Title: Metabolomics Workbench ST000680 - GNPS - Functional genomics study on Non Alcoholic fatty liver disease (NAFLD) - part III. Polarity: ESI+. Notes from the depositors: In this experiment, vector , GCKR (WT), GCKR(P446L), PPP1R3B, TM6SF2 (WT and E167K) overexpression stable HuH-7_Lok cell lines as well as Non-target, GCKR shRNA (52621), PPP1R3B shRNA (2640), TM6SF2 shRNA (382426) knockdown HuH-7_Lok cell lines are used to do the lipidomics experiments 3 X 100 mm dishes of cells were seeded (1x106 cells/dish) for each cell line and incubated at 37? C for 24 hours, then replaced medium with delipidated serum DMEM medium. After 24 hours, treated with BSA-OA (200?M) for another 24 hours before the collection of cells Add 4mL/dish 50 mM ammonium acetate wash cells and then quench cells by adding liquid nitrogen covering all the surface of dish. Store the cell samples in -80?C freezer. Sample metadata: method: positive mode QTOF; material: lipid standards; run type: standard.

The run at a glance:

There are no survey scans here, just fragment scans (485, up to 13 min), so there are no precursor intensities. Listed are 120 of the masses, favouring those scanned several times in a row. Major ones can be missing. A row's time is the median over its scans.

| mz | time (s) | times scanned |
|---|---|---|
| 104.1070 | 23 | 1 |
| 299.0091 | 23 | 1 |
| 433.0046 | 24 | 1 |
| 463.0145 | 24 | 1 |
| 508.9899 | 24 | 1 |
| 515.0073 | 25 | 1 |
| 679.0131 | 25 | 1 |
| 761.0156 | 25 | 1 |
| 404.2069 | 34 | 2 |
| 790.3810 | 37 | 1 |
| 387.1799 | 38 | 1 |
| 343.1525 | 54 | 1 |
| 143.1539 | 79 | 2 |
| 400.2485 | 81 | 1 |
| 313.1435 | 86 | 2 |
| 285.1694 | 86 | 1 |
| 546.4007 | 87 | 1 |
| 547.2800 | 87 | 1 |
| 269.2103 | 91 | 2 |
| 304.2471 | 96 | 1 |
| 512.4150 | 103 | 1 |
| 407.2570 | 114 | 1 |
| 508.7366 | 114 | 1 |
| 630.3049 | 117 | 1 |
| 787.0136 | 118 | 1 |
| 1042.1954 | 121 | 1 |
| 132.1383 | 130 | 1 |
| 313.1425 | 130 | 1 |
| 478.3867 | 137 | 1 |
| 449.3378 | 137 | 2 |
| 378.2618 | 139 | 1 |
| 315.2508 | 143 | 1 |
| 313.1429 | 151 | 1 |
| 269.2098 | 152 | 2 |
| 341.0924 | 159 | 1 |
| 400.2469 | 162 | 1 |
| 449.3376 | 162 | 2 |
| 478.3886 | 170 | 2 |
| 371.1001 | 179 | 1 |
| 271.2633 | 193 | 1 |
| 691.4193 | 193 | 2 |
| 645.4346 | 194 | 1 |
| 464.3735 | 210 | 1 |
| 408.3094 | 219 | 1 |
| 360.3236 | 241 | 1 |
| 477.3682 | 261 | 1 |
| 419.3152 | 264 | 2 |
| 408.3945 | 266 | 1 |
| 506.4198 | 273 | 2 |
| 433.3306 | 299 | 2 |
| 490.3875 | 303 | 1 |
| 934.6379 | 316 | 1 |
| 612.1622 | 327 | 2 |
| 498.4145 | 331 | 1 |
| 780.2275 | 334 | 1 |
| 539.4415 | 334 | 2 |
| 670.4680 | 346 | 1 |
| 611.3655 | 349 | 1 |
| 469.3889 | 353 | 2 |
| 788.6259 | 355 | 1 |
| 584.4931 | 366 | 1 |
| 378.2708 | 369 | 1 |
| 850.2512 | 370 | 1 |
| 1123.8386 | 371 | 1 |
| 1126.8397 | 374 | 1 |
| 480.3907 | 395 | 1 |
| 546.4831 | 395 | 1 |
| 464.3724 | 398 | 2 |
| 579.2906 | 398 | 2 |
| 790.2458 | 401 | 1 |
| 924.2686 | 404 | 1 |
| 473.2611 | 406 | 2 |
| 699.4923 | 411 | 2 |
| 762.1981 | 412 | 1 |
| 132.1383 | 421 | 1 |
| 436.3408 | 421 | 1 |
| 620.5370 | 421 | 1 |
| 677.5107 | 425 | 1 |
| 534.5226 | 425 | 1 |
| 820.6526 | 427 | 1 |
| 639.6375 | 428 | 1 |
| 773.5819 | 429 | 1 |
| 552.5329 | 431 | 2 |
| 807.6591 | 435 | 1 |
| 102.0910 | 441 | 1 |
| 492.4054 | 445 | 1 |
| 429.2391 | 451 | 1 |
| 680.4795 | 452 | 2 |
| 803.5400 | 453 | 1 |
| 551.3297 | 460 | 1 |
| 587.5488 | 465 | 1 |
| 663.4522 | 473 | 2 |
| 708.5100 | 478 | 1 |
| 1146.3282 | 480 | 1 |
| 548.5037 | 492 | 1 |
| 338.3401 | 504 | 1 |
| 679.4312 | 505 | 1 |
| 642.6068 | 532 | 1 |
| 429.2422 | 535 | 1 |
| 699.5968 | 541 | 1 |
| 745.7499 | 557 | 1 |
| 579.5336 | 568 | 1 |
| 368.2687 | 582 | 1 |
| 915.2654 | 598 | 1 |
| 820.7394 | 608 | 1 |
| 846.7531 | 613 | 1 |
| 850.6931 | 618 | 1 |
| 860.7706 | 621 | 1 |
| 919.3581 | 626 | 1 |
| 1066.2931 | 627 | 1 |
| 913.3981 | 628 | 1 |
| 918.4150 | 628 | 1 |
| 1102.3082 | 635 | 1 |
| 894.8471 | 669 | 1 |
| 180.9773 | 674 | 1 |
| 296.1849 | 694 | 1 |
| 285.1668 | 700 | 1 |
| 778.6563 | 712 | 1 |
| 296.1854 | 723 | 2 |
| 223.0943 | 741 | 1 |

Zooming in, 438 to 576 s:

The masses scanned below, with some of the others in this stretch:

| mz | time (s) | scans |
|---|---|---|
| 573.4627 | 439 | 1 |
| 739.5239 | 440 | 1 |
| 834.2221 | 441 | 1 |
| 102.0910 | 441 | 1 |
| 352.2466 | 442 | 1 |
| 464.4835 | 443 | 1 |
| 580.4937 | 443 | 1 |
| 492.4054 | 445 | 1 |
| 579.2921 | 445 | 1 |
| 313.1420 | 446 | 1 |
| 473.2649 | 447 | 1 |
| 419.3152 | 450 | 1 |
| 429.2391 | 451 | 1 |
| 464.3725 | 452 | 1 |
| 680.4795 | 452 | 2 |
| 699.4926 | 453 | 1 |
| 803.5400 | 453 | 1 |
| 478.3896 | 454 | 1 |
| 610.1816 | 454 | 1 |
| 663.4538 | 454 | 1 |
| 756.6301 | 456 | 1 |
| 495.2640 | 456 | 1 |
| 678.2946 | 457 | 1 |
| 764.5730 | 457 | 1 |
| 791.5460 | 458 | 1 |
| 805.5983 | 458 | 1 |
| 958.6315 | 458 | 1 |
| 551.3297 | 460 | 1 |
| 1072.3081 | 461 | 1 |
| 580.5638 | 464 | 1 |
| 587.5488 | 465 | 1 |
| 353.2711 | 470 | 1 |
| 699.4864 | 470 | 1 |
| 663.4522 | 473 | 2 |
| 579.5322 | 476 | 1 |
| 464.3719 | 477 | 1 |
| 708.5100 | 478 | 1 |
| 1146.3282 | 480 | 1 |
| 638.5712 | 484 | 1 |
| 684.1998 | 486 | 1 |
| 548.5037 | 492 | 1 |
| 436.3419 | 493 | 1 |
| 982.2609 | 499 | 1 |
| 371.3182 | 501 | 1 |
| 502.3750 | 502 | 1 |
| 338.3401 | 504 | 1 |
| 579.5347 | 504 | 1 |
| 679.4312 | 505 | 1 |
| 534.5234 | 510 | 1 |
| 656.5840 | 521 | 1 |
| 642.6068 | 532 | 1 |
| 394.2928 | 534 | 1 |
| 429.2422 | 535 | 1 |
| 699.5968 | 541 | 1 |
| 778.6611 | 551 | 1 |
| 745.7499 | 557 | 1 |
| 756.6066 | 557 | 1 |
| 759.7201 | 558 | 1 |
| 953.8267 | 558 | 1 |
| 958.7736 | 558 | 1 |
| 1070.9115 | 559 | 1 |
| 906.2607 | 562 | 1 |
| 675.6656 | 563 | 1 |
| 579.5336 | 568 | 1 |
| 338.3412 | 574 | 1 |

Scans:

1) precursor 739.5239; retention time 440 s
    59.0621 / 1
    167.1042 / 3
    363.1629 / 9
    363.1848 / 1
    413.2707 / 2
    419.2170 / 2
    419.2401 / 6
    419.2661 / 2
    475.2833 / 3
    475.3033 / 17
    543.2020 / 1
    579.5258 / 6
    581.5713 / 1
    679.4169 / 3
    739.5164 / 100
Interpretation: Tentative composition C40H77NaO8P+. Another ion of the same compound would help confirm this.

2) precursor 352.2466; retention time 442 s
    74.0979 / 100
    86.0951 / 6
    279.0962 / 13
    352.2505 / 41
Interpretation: The ion is C20H34NO4+. (p = 0.97).
Peak assignments: 352.2505: C20H34NO4+ (precursor) | 86.0951: C5H12N+ | 74.0979: C4H12N+

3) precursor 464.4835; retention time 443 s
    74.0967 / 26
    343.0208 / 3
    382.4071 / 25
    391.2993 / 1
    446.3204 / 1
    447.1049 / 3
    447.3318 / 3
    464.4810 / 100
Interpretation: Formula candidates: C31H62NO+, score 0.76. The first would be C31H61NO as [M+H]+. Under C31H62NO+: peaks explained: 382.4071 C25H52NO+, 74.0967 C4H12N+.

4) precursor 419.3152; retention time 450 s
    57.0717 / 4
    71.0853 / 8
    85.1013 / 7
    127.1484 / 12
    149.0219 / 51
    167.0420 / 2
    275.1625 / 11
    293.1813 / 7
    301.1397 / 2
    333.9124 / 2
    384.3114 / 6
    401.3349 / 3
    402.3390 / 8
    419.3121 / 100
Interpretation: Likely Diisononyl phthalate, CC(C)CCCCCCOC(=O)c1ccccc1C(=O)OCCCCCCC(C)C or a close isomer (C26H42O4, [M+H]+). (p = 0.74). Class: Benzene and substituted derivatives.
Peak assignments: 419.3121: C26H43O4+ (precursor) | 275.1625: C17H23O3+ (C9H20O lost) | 149.0219: C8H5O3+ | 127.1484: C9H19+ | 85.1013: C6H13+ | 71.0853: C5H11+

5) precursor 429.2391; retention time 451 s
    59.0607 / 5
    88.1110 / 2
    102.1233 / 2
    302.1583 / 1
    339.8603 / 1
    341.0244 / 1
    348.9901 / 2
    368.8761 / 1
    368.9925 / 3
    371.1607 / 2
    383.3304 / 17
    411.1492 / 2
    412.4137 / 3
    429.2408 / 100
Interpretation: By mass alone: 88.1110 C5H14N+, 59.0607 C2H7N2+.

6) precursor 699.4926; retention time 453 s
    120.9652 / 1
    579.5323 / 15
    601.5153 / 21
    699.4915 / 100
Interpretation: C37H73NaO8P+; most likely C37H73O8P as [M+Na]+. No structure assigned. (p = 0.99). Class: Glycerophospholipids.
Peak assignments: 699.4915: C37H73NaO8P+ (precursor) | 601.5153: C37H70NaO4+ (H3PO4 lost) | 579.5323: C35H72NaO4+ (C2HO4P lost)

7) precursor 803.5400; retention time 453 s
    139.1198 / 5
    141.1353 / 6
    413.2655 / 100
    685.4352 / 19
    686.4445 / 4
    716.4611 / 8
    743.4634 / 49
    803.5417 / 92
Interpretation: The ion is C48H76NaO8+. (p = 0.97).
Peak assignments: 803.5417: C48H76NaO8+ (precursor) | 685.4352: C42H62NaO6+ (C6H14O2 lost)

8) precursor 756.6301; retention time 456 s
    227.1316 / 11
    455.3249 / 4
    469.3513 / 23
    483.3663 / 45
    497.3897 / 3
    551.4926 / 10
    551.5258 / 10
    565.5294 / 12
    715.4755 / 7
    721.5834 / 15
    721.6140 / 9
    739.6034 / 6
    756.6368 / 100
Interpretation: The ion is C44H86NO8+. (p = 0.99). Class: Glycerolipids.
Peak assignments: 756.6368: C44H86NO8+ (precursor) | 739.6034: C44H83O8+ (NH3 lost) | 483.3663: C28H51O6+ | 469.3513: C27H49O6+

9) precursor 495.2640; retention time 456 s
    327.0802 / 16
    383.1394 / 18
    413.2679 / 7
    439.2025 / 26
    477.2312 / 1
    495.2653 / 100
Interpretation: Mass differences fit C4H8 to 439.2025. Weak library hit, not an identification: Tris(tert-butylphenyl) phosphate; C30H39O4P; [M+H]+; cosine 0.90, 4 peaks.

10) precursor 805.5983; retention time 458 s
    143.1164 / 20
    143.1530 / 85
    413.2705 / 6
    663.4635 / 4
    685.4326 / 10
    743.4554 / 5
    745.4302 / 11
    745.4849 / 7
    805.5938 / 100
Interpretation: Tentative composition C46H86KO8+. Another ion of the same compound would help confirm this. Some main peaks are unassigned, so the spectrum may be mixed.

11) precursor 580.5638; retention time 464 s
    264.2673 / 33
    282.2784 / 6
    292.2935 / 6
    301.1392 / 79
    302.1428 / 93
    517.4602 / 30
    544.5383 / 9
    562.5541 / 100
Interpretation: The fragments point to ceramide: Cer 18:1;O2/19:0, C37H73NO3, [M+H]+.
Peak assignments: 562.5541: C37H72NO2+ (H2O lost) | 544.5383: C37H70NO+ (2 H2O lost) | 282.2784: C18H36NO+ | 264.2673: C18H34N+

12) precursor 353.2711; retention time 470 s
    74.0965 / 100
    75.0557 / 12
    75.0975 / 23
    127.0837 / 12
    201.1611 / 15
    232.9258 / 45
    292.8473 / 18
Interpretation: By mass alone: 75.0557 C2H7N2O+, 74.0965 C4H12N+.

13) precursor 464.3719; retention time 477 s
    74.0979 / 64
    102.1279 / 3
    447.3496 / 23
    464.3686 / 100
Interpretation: Tentative composition C28H50NO4+. (p = 0.75). Class: Steroids and steroid derivatives. This scan alone may not settle the call.
Peak assignments: 464.3686: C28H50NO4+ (precursor) | 447.3496: C28H47O4+ (NH3 lost) | 102.1279: C6H16N+ | 74.0979: C4H12N+

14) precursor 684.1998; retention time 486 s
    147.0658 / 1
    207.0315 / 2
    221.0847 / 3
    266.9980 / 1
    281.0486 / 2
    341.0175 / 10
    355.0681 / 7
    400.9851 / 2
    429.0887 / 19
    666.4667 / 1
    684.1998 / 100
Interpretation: Likely siloxane background ion. (p = 0.95)

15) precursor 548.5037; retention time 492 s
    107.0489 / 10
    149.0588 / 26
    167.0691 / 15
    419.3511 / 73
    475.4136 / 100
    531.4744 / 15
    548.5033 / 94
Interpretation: The ion is C35H66NO3+. (p = 1.00). Class: Fatty Acyls.
Peak assignments: 548.5033: C35H66NO3+ (precursor) | 531.4744: C35H63O3+ (NH3 lost) | 475.4136: C31H55O3+ (C4H11N lost) | 419.3511: C27H47O3+ (C8H19N lost) | 167.0691: C9H11O3+ | 149.0588: C9H9O2+ | 107.0489: C7H7O+

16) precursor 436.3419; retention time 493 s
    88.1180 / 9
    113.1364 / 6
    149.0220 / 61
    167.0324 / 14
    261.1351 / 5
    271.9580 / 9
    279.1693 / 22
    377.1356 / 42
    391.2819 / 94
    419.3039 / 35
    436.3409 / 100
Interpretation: C26H46NO4+; most likely C26H42O4 as [M+NH4]+. No structure assigned. (p = 0.83). Class: Benzene and substituted derivatives. This scan alone may not settle the call.
Peak assignments: 436.3409: C26H46NO4+ (precursor) | 391.2819: C24H39O4+ (C2H7N lost) | 167.0324: C8H7O4+ | 149.0220: C8H5O3+

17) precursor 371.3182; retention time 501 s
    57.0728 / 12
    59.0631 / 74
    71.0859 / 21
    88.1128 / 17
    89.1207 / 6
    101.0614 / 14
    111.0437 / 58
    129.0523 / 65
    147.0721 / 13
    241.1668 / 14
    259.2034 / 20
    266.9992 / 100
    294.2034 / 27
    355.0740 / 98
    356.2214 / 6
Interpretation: By mass alone: 88.1128 C5H14N+, 71.0859 C5H11+.

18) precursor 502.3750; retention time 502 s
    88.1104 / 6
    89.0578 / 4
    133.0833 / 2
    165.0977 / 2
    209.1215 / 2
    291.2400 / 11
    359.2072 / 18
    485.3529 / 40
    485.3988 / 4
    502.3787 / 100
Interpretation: The ion is C27H52NO7+.

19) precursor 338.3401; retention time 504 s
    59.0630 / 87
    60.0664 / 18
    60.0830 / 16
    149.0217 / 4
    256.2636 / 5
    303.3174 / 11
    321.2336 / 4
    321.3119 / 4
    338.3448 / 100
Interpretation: Tentative composition C22H44NO+. This spectrum alone may not be enough to confirm it.

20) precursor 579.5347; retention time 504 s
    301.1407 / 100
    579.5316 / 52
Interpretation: Tentative composition C37H71O4+. Another ion of the same compound would help confirm this.

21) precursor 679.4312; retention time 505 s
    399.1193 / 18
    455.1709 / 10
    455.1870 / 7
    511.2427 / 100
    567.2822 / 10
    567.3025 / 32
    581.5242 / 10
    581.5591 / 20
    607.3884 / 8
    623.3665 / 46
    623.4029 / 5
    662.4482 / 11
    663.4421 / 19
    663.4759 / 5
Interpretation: Mass differences fit C4H8 to 623.3665. Formula candidates: C38H64O8P+, score 0.16.

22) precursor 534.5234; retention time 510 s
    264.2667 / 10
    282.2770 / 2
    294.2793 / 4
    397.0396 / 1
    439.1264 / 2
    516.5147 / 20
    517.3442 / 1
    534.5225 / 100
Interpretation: Level 3: Cer 18:1;O2/17:0 | C35H69NO3 | [M+H-H2O]+.
Peak assignments: 534.5225: C35H68NO2+ (precursor) | 516.5147: C35H66NO+ (H2O lost) | 294.2793: C19H36NO+ | 282.2770: C18H36NO+ | 264.2667: C18H34N+

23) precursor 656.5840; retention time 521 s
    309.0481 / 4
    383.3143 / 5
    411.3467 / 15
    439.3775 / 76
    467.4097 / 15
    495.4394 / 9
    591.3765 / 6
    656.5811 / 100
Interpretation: Lipid: TG 36:0 (C39H74O6, [M+NH4]+).
Peak assignments: 656.5811: C39H78NO6+ (precursor) | 495.4394: C31H59O4+ (C8H19NO2 lost) | 467.4097: C29H55O4+ (C10H23NO2 lost) | 439.3775: C27H51O4+ | 411.3467: C25H47O4+ | 383.3143: C23H43O4+

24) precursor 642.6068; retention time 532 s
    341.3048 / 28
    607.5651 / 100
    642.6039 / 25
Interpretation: Tentative composition C39H80NO5+.
Peak assignments: 642.6039: C39H80NO5+ (precursor) | 607.5651: C39H75O4+ (H2O + NH3 lost) | 341.3048: C21H41O3+

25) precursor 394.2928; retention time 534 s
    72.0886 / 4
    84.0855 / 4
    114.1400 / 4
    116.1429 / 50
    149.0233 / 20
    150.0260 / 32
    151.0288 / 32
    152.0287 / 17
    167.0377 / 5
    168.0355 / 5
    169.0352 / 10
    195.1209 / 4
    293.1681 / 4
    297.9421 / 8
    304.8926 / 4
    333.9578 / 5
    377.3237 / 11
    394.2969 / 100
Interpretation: By mass alone: 116.1429 C7H18N+.

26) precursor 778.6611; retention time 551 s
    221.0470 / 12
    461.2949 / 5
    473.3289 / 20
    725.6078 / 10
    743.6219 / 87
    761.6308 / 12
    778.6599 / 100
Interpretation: Mass differences fit NH3 to 761.6308, H2O + NH3 to 743.6219.

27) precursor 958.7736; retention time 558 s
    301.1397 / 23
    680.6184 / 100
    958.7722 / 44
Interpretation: Tentative composition C56H105NNaO9+. Another ion of the same compound would help confirm this. (p = 0.50)

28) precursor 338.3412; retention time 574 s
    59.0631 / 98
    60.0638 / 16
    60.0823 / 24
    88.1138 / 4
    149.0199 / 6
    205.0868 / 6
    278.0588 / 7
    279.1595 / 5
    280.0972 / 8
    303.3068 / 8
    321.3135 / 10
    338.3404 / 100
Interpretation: Tentative composition C22H44NO+. This spectrum alone may not be enough to confirm it.

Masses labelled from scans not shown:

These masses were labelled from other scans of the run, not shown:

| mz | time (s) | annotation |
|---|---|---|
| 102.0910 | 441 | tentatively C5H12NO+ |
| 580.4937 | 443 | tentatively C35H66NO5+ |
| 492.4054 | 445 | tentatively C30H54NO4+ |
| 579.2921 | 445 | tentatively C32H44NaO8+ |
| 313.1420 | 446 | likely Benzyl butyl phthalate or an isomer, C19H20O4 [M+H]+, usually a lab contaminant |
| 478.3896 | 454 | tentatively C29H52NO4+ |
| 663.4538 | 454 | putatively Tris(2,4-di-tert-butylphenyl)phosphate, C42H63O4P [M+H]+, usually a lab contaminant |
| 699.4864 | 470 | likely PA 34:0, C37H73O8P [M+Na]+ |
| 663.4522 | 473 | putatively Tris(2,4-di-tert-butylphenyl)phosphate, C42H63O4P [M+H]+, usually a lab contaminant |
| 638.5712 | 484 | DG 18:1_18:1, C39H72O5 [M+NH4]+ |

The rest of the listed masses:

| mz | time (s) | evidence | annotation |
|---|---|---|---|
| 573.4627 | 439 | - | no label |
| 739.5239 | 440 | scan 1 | tentatively C40H77NaO8P+ |
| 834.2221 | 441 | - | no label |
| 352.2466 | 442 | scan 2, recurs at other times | C20H34NO4+ (perhaps background, or a peak's tail) |
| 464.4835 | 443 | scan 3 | no label |
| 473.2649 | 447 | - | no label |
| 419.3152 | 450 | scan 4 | likely Diisononyl phthalate or an isomer, C26H42O4 [M+H]+, usually a lab contaminant |
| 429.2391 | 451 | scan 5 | no label |
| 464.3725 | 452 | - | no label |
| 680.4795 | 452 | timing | probably [M+NH4]+ of the molecule that gives 663.4538 (putatively Tris(2,4-di-tert-butylphenyl)phosphate), usually a lab contaminant |
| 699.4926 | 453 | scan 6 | probably C37H73O8P [M+Na]+ |
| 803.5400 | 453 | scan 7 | C48H76NaO8+ |
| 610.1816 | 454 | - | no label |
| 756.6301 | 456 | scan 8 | C44H86NO8+ |
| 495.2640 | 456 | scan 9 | no label |
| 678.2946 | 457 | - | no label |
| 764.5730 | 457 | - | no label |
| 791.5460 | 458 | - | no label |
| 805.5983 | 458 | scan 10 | tentatively C46H86KO8+ (the spectrum may be mixed) |
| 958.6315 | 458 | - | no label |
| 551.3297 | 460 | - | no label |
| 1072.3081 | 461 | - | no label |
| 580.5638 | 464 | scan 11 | Cer 18:1;O2/19:0, C37H73NO3 [M+H]+ |
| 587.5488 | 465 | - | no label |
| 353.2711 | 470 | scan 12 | no label |
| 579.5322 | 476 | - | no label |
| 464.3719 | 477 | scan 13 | tentatively C28H50NO4+ |
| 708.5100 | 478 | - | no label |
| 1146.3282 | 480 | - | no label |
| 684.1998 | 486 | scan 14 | probably a siloxane background ion |
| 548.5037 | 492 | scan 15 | C35H66NO3+ |
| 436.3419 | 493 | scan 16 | probably C26H42O4 [M+NH4]+ |
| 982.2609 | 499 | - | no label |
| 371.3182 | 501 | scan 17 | no label |
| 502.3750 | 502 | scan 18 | probably C27H52NO7+ |
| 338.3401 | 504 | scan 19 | tentatively C22H44NO+ |
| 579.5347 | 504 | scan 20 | tentatively C37H71O4+ |
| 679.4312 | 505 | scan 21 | no label |
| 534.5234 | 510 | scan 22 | Cer 18:1;O2/17:0, C35H69NO3 [M+H-H2O]+ |
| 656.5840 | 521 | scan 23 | TG 36:0, C39H74O6 [M+NH4]+ |
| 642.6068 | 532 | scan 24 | tentatively C39H80NO5+ |
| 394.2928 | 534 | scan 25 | no label |
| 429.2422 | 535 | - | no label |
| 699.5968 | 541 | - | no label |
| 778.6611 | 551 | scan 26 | no label |
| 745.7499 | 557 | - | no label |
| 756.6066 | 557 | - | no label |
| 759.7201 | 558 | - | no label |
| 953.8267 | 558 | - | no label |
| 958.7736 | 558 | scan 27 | tentatively C56H105NNaO9+ |
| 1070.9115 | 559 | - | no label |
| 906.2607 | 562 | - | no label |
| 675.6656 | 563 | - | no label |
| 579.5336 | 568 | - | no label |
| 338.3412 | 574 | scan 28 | tentatively C22H44NO+ |

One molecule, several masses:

- At 454 s, 2 masses probably come from one molecule, putatively Tris(2,4-di-tert-butylphenyl)phosphate (C42H63O4P), usually a lab contaminant: 663.4538 [M+H]+ and 680.4795 [M+NH4]+.